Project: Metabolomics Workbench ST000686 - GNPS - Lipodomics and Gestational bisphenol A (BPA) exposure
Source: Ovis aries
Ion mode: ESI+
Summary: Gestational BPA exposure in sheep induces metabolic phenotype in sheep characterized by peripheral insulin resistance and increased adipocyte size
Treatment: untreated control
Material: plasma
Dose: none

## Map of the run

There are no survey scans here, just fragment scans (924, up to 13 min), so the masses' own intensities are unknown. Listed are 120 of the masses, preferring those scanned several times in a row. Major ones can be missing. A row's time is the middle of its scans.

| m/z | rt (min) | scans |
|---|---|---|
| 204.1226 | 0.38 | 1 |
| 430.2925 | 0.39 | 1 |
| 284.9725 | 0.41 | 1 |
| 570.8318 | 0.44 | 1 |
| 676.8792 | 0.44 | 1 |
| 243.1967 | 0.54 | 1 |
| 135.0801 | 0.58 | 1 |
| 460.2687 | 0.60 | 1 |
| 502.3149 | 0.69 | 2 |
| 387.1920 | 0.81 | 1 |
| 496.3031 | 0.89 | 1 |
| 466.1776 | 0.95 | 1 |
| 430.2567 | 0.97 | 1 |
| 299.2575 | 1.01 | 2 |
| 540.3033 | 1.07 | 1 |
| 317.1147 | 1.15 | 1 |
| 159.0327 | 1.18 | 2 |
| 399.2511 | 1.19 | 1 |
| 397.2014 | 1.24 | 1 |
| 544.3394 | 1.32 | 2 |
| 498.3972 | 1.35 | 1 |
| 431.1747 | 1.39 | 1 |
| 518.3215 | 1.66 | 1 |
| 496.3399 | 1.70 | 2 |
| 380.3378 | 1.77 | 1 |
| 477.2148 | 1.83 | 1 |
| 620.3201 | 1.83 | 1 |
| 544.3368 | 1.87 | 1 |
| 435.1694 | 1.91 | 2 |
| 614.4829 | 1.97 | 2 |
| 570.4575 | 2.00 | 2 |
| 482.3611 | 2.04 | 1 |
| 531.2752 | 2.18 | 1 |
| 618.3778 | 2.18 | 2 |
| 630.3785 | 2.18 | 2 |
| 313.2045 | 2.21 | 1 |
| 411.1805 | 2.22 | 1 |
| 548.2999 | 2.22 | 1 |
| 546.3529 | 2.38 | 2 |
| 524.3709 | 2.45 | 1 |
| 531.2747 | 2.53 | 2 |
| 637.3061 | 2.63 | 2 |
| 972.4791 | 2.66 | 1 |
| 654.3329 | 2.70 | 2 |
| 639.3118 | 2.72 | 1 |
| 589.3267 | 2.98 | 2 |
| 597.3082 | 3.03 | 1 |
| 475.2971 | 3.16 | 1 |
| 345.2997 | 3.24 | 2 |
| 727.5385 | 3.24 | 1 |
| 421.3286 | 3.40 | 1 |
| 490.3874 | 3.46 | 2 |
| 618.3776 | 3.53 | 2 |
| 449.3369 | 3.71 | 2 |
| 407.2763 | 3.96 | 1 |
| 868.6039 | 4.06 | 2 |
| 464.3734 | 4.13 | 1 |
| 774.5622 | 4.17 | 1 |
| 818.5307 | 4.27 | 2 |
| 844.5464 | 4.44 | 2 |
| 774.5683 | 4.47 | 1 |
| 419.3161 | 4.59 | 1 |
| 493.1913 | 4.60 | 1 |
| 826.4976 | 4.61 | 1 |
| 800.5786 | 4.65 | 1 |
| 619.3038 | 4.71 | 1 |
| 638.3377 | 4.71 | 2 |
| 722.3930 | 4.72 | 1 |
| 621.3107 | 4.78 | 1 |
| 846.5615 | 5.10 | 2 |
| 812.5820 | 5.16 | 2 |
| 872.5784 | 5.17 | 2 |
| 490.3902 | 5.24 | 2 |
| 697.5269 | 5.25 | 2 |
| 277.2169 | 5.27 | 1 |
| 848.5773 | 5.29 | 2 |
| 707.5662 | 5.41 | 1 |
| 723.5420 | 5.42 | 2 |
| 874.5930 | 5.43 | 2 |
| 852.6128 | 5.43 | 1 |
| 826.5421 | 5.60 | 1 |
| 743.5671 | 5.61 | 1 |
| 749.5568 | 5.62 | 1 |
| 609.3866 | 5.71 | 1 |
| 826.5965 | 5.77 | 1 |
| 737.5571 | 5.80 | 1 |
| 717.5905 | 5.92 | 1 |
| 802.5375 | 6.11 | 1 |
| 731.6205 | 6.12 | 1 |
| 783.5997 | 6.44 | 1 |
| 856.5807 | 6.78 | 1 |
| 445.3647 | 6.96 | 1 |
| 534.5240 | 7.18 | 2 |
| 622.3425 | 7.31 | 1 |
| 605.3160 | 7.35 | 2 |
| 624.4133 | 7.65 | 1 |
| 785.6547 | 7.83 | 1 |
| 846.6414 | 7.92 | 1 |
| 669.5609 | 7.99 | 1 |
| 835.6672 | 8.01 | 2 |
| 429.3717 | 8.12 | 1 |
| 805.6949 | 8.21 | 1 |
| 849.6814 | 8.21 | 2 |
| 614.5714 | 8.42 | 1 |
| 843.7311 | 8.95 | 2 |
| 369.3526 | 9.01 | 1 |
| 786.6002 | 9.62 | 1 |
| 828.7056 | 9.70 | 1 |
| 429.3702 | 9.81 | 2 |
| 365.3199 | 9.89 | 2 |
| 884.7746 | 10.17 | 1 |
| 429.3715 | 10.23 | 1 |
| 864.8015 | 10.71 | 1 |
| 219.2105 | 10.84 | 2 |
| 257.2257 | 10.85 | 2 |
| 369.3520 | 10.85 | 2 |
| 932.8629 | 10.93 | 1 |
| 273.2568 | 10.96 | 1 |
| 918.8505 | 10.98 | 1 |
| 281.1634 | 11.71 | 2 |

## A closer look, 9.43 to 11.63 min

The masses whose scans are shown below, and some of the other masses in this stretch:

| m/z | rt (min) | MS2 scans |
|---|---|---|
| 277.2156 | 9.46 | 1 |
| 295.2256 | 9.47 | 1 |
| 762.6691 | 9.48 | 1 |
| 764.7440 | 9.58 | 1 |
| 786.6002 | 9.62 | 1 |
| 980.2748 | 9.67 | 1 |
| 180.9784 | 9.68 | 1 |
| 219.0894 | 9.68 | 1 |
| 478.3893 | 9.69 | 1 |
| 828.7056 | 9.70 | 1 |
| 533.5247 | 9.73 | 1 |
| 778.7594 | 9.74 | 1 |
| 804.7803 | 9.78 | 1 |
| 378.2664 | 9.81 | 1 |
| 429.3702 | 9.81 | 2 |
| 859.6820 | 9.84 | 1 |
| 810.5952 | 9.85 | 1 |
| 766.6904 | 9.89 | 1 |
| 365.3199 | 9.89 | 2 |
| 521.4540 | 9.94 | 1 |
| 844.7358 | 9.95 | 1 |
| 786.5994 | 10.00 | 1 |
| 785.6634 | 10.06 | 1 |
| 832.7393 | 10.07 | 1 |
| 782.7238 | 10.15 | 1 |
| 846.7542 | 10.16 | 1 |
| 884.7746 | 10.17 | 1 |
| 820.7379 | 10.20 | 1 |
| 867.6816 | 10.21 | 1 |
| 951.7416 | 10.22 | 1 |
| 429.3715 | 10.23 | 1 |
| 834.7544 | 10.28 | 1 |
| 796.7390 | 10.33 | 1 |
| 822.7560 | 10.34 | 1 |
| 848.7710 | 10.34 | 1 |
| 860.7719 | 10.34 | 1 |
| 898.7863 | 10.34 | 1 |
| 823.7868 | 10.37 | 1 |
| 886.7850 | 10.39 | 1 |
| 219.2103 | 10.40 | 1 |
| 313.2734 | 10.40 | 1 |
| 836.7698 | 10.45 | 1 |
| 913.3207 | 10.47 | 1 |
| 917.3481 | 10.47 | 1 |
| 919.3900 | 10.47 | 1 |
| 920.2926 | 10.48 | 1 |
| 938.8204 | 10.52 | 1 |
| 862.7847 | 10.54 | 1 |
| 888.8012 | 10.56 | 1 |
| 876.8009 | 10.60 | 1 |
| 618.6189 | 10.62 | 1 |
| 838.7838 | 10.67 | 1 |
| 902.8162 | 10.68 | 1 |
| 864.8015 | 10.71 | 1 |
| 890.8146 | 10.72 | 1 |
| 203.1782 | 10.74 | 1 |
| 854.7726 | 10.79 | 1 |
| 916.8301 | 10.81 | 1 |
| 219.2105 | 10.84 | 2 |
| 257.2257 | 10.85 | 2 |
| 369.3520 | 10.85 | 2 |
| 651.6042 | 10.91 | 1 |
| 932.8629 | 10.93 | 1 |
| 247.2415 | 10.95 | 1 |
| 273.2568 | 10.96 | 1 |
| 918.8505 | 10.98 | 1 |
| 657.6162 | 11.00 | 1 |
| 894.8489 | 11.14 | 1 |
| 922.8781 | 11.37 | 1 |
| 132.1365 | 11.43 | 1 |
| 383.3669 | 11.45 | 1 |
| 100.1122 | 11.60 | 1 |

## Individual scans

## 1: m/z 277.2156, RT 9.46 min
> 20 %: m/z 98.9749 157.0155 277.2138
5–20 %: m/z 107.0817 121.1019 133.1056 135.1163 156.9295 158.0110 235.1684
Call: Composition C18H29O2+; not identified further.

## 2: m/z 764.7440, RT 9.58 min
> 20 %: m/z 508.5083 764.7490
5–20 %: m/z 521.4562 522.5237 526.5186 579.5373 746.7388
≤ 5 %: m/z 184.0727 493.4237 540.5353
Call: Best ion formula, uncertain: C49H98NO4+.
Fragment ions: 508.5083 = C33H66NO2+; 522.5237 = C34H68NO2+; 526.5186 = C33H68NO3+; 540.5353 = C34H70NO3+; 579.5373 = C37H71O4+ (loss of C12H27N); 746.7388 = C49H96NO3+ (loss of H2O); 764.7490 = precursor

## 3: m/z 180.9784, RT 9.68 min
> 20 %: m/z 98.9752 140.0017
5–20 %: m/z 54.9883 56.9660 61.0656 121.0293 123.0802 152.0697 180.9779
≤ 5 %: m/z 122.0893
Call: Likely inorganic or metal-containing ion. A better scan would help confirm this.

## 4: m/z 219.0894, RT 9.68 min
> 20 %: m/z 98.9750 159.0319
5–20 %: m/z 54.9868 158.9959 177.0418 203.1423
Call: Likely metal adduct ion.

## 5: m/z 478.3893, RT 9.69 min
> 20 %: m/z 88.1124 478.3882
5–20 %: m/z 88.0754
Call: Best ion formula, uncertain: C29H52NO4+. Likely class: Steroids and steroid derivatives.
Fragment ions: 88.0754 = C4H10NO+; 88.1124 = C5H14N+; 478.3882 = precursor

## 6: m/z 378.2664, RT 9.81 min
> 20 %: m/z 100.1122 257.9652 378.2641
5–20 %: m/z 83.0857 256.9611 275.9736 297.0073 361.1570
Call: Likely formula C22H35NO4 ([M+H]+, ion C22H36NO4+). Likely class: Benzene and substituted derivatives.
Fragment ions: 83.0857 = C6H11+; 100.1122 = C6H14N+; 378.2641 = precursor

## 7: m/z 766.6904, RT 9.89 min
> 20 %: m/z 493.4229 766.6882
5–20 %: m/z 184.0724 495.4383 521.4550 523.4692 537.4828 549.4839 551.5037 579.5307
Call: triacylglycerol; TG 44:1; C47H88O6; [M+NH4]+. Only the total of carbons and double bonds is known.
Fragment ions: 493.4229 = C31H57O4+; 495.4383 = C31H59O4+; 521.4550 = C33H61O4+; 523.4692 = C33H63O4+; 549.4839 = C35H65O4+; 551.5037 = C35H67O4+; 579.5307 = C37H71O4+ (loss of C10H21NO2); 766.6882 = precursor

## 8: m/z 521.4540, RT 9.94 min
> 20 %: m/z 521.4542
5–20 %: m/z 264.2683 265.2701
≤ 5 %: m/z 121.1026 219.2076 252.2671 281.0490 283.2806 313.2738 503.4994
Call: Unassigned.

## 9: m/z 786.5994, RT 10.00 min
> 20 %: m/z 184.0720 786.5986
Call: Best ion formula, uncertain: C44H85NO8P+. A better scan would help confirm this.
Fragment ions: 184.0720 = C5H15NO4P+; 786.5986 = precursor

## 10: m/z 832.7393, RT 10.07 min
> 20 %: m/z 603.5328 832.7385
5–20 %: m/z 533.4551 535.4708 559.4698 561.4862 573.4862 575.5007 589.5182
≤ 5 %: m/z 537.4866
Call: triacylglycerol; TG 49:3; C52H94O6; [M+NH4]+.
Fragment ions: 533.4551 = C34H61O4+; 535.4708 = C34H63O4+; 537.4866 = C34H65O4+; 559.4698 = C36H63O4+; 561.4862 = C36H65O4+; 573.4862 = C37H65O4+; 575.5007 = C37H67O4+; 589.5182 = C38H69O4+; 603.5328 = C39H71O4+; 832.7385 = precursor

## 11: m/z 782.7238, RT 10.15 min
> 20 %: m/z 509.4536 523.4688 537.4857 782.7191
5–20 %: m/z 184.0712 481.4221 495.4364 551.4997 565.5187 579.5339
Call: Level 3: TG 45:0 | C48H92O6 | [M+NH4]+.
Fragment ions: 481.4221 = C30H57O4+; 495.4364 = C31H59O4+; 509.4536 = C32H61O4+; 523.4688 = C33H63O4+; 537.4857 = C34H65O4+; 551.4997 = C35H67O4+; 565.5187 = C36H69O4+; 579.5339 = C37H71O4+; 782.7191 = precursor

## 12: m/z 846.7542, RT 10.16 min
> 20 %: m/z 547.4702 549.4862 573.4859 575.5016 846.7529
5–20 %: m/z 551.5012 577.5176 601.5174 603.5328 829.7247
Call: [M+NH4]+ of TG 50:3, C53H96O6 (rule-based lipid annotation).
Fragment ions: 547.4702 = C35H63O4+; 549.4862 = C35H65O4+; 551.5012 = C35H67O4+; 573.4859 = C37H65O4+; 575.5016 = C37H67O4+; 577.5176 = C37H69O4+; 601.5174 = C39H69O4+; 603.5328 = C39H71O4+; 829.7247 = C53H97O6+ (loss of NH3); 846.7529 = precursor

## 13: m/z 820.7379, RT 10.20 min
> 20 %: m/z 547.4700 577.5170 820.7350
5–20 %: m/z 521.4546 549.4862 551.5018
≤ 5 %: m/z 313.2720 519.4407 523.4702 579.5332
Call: Level 3: TG 48:2 | C51H94O6 | [M+NH4]+.
Fragment ions: 313.2720 = C19H37O3+; 519.4407 = C33H59O4+; 521.4546 = C33H61O4+; 523.4702 = C33H63O4+; 547.4700 = C35H63O4+; 549.4862 = C35H65O4+; 551.5018 = C35H67O4+; 577.5170 = C37H69O4+; 579.5332 = C37H71O4+; 820.7350 = precursor

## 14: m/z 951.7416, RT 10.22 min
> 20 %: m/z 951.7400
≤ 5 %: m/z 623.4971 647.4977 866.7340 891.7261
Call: Best ion formula, uncertain: C63H99O6+.
Fragment ions: 647.4977 = C43H67O4+; 891.7261 = C61H95O4+ (loss of C2H4O2); 951.7400 = precursor

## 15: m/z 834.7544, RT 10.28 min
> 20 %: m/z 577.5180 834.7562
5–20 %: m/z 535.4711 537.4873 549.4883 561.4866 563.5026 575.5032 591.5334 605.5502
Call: [M+NH4]+ of TG 49:2, C52H96O6 (rule-based lipid annotation).
Fragment ions: 535.4711 = C34H63O4+; 537.4873 = C34H65O4+; 549.4883 = C35H65O4+; 561.4866 = C36H65O4+; 563.5026 = C36H67O4+; 575.5032 = C37H67O4+; 577.5180 = C37H69O4+; 591.5334 = C38H71O4+; 605.5502 = C39H73O4+; 834.7562 = precursor

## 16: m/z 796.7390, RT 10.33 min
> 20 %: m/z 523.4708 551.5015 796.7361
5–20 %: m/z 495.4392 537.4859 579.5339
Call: [M+NH4]+ of TG 46:0, C49H94O6 (rule-based lipid annotation).
Fragment ions: 495.4392 = C31H59O4+; 523.4708 = C33H63O4+; 537.4859 = C34H65O4+; 551.5015 = C35H67O4+; 579.5339 = C37H71O4+; 796.7361 = precursor

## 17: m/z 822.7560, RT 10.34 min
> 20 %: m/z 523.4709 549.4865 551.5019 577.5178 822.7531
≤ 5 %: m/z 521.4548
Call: [M+NH4]+ of TG 48:1, C51H96O6 (rule-based lipid annotation).
Fragment ions: 521.4548 = C33H61O4+; 523.4709 = C33H63O4+; 549.4865 = C35H65O4+; 551.5019 = C35H67O4+; 577.5178 = C37H69O4+; 822.7531 = precursor

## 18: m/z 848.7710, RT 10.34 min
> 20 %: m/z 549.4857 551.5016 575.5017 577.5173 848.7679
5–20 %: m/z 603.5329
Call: Level 3: TG 50:2 | C53H98O6 | [M+NH4]+.
Fragment ions: 549.4857 = C35H65O4+; 551.5016 = C35H67O4+; 575.5017 = C37H67O4+; 577.5173 = C37H69O4+; 603.5329 = C39H71O4+; 848.7679 = precursor

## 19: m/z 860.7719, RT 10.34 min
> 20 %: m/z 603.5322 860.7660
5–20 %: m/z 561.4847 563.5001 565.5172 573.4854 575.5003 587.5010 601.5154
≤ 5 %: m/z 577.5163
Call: Lipid: TG 51:3 (C54H98O6, [M+NH4]+).
Fragment ions: 561.4847 = C36H65O4+; 563.5001 = C36H67O4+; 565.5172 = C36H69O4+; 573.4854 = C37H65O4+; 575.5003 = C37H67O4+; 577.5163 = C37H69O4+; 587.5010 = C38H67O4+; 601.5154 = C39H69O4+; 603.5322 = C39H71O4+; 860.7660 = precursor

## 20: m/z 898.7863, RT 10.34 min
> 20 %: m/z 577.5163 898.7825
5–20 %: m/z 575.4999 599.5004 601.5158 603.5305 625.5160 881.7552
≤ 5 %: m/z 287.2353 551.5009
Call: [M+NH4]+ of TG 54:5, C57H100O6 (rule-based lipid annotation). Sum composition; the individual chains are not resolved.
Fragment ions: 287.2353 = C20H31O+; 551.5009 = C35H67O4+; 575.4999 = C37H67O4+; 577.5163 = C37H69O4+; 599.5004 = C39H67O4+; 601.5158 = C39H69O4+; 603.5305 = C39H71O4+; 625.5160 = C41H69O4+; 881.7552 = C57H101O6+ (loss of NH3); 898.7825 = precursor

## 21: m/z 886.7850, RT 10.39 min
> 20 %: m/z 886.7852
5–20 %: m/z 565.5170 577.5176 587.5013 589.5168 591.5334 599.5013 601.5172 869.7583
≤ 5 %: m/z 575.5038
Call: [M+NH4]+ of TG 53:4, C56H100O6 (rule-based lipid annotation).
Fragment ions: 565.5170 = C36H69O4+; 575.5038 = C37H67O4+; 577.5176 = C37H69O4+; 587.5013 = C38H67O4+; 589.5168 = C38H69O4+; 591.5334 = C38H71O4+; 599.5013 = C39H67O4+; 601.5172 = C39H69O4+; 869.7583 = C56H101O6+ (loss of NH3); 886.7852 = precursor

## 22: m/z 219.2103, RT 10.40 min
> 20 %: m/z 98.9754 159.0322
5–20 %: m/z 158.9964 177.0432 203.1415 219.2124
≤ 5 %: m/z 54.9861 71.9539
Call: Best ion formula, uncertain: C16H27+. A better scan would help confirm this. Some main peaks are unassigned, so the spectrum may be mixed.

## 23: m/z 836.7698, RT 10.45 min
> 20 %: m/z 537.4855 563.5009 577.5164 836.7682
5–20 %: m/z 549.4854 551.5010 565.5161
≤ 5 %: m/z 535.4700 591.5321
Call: Level 3: TG 49:1 | C52H98O6 | [M+NH4]+.
Fragment ions: 535.4700 = C34H63O4+; 537.4855 = C34H65O4+; 549.4854 = C35H65O4+; 551.5010 = C35H67O4+; 563.5009 = C36H67O4+; 565.5161 = C36H69O4+; 577.5164 = C37H69O4+; 591.5321 = C38H71O4+; 836.7682 = precursor

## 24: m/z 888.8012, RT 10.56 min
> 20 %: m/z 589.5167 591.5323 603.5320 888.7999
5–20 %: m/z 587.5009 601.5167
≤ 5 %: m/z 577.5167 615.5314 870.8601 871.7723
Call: Lipid: TG 53:3 (C56H102O6, [M+NH4]+). Sum composition; the individual chains are not resolved.
Fragment ions: 577.5167 = C37H69O4+; 587.5009 = C38H67O4+; 589.5167 = C38H69O4+; 591.5323 = C38H71O4+; 601.5167 = C39H69O4+; 603.5320 = C39H71O4+; 615.5314 = C40H71O4+; 871.7723 = C56H103O6+ (loss of NH3); 888.7999 = precursor

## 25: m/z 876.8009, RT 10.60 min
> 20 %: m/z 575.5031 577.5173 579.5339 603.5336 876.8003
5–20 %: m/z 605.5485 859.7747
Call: triacylglycerol; TG 52:2; C55H102O6; [M+NH4]+. Sum composition; the individual chains are not resolved.
Fragment ions: 575.5031 = C37H67O4+; 577.5173 = C37H69O4+; 579.5339 = C37H71O4+; 603.5336 = C39H71O4+; 605.5485 = C39H73O4+; 859.7747 = C55H103O6+ (loss of NH3); 876.8003 = precursor

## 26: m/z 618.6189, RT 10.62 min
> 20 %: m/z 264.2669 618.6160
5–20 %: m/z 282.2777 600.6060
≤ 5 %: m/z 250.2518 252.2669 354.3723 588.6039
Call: [M+H-H2O]+ of Cer 18:1;O2/23:0, C41H81NO3 (rule-based lipid annotation).
Fragment ions: 250.2518 = C17H32N+; 252.2669 = C17H34N+; 264.2669 = C18H34N+; 282.2777 = C18H36NO+; 354.3723 = C23H48NO+; 588.6039 = C40H78NO+ (loss of CH2O); 600.6060 = C41H78NO+ (loss of H2O)

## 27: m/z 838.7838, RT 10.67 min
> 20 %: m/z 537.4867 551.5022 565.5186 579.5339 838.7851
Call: Level 3: TG 49:0 | C52H100O6 | [M+NH4]+.
Fragment ions: 537.4867 = C34H65O4+; 551.5022 = C35H67O4+; 565.5186 = C36H69O4+; 579.5339 = C37H71O4+; 838.7851 = precursor

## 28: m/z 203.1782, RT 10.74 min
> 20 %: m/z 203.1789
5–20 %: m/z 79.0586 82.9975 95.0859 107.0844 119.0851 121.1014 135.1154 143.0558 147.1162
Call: Likely formula C15H24O ([M+H-H2O]+, ion C15H23+). A better scan would help confirm this.
Fragment ions: 95.0859 = C7H11+ (loss of C8H12); 107.0844 = C8H11+ (loss of C7H12); 119.0851 = C9H11+ (loss of C6H12); 121.1014 = C9H13+ (loss of C6H10); 147.1162 = C11H15+ (loss of C4H8); 203.1789 = precursor
Possible structures for C15H24O [M+H-H2O]+ (probability): CC1CCCC2(C)CC=C(C(C)(C)O)C=C12 0.07; Cyperol, C=C(C)C1CCC2(C)CCC(O)C(C)=C2C1 0.03; not listed 0.90

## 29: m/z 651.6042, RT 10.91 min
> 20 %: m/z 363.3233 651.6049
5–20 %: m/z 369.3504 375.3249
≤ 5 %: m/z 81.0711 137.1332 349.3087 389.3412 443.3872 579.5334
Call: A weak lead: CE 18:1, C45H78O2, [M+H]+.
Fragment ions: 137.1332 = C10H17+; 349.3087 = C23H41O2+; 363.3233 = C24H43O2+; 369.3504 = C27H45+; 375.3249 = C25H43O2+; 389.3412 = C26H45O2+; 443.3872 = C30H51O2+; 651.6049 = precursor

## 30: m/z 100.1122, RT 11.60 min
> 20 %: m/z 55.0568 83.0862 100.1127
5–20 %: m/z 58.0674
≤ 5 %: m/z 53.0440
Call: Composition C6H14N+; not identified further.

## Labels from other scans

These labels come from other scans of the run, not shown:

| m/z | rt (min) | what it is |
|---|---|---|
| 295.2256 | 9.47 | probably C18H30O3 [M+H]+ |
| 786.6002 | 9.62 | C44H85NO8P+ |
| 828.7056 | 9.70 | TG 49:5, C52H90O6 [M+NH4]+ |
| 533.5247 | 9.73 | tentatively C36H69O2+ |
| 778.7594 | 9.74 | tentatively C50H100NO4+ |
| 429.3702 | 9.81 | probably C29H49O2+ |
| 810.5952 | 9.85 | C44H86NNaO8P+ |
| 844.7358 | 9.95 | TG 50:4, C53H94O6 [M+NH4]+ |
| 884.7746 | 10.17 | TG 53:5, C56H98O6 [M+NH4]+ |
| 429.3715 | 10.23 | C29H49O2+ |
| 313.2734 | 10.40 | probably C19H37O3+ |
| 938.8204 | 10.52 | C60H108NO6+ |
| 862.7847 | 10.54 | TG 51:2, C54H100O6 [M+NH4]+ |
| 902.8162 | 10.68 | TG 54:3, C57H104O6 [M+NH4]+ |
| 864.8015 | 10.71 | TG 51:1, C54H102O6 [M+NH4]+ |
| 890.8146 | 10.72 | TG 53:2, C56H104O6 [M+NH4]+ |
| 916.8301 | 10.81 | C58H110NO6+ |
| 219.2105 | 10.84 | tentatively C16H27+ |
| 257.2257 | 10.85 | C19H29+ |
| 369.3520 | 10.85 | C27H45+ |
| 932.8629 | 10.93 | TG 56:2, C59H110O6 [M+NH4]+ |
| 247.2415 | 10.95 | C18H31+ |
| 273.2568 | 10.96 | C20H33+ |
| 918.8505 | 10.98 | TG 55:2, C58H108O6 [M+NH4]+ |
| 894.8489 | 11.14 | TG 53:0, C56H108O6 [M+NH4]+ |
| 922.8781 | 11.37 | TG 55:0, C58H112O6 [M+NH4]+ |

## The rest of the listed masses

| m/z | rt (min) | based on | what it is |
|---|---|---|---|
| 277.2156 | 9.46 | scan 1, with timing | probably [M+H-H2O]+ of the molecule that gives 295.2256 (C18H30O3) |
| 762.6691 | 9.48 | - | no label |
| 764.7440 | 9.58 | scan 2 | tentatively C49H98NO4+ |
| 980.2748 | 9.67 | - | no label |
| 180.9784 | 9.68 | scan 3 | probably an inorganic or metal-containing ion |
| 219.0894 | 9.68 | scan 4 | probably a metal adduct ion |
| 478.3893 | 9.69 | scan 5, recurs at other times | tentatively C29H52NO4+ (perhaps background, or a peak's tail) |
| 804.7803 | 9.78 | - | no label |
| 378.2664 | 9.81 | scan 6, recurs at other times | probably C22H35NO4 [M+H]+ (perhaps background, or a peak's tail) |
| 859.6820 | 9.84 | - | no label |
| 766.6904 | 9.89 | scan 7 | TG 44:1, C47H88O6 [M+NH4]+ |
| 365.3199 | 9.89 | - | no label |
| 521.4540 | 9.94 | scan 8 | no label |
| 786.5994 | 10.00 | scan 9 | tentatively C44H85NO8P+ |
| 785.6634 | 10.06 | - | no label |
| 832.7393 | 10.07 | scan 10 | TG 49:3, C52H94O6 [M+NH4]+ |
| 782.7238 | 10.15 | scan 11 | TG 45:0, C48H92O6 [M+NH4]+ |
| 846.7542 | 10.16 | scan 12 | TG 50:3, C53H96O6 [M+NH4]+ |
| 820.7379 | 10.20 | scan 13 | TG 48:2, C51H94O6 [M+NH4]+ |
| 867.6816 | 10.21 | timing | probably [M+K]+ of the molecule that gives 846.7542 (TG 50:3) |
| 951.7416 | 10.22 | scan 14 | tentatively C63H99O6+ |
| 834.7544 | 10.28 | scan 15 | TG 49:2, C52H96O6 [M+NH4]+ |
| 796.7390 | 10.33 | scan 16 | TG 46:0, C49H94O6 [M+NH4]+ |
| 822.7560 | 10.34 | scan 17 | TG 48:1, C51H96O6 [M+NH4]+ |
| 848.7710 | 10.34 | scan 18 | TG 50:2, C53H98O6 [M+NH4]+ |
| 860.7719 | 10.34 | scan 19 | TG 51:3, C54H98O6 [M+NH4]+ |
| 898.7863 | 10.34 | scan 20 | TG 54:5, C57H100O6 [M+NH4]+ |
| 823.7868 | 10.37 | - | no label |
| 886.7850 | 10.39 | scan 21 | TG 53:4, C56H100O6 [M+NH4]+ |
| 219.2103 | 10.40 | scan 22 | tentatively C16H27+ (the spectrum may be mixed) |
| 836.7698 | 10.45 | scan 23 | TG 49:1, C52H98O6 [M+NH4]+ |
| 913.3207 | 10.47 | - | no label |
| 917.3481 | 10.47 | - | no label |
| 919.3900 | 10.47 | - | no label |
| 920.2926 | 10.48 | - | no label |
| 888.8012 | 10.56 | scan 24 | TG 53:3, C56H102O6 [M+NH4]+ |
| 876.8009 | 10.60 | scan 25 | TG 52:2, C55H102O6 [M+NH4]+ |
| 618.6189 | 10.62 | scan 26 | Cer 18:1;O2/23:0, C41H81NO3 [M+H-H2O]+ |
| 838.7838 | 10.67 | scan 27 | TG 49:0, C52H100O6 [M+NH4]+ |
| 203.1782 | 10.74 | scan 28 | probably C15H24O [M+H-H2O]+ |
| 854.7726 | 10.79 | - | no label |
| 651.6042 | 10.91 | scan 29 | tentatively CE 18:1, C45H78O2 [M+H]+ |
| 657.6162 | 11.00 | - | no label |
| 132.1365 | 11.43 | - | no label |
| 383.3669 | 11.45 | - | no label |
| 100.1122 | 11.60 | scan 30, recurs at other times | probably C6H14N+ (perhaps background, or a peak's tail) |

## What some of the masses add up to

- At 9.47 min, 2 masses probably come from one molecule, C18H30O3: 295.2256 [M+H]+ and 277.2156 [M+H-H2O]+.
- At 10.16 min, 2 masses probably come from one molecule, TG 50:3 (C53H96O6): 846.7542 [M+NH4]+ and 867.6816 [M+K]+.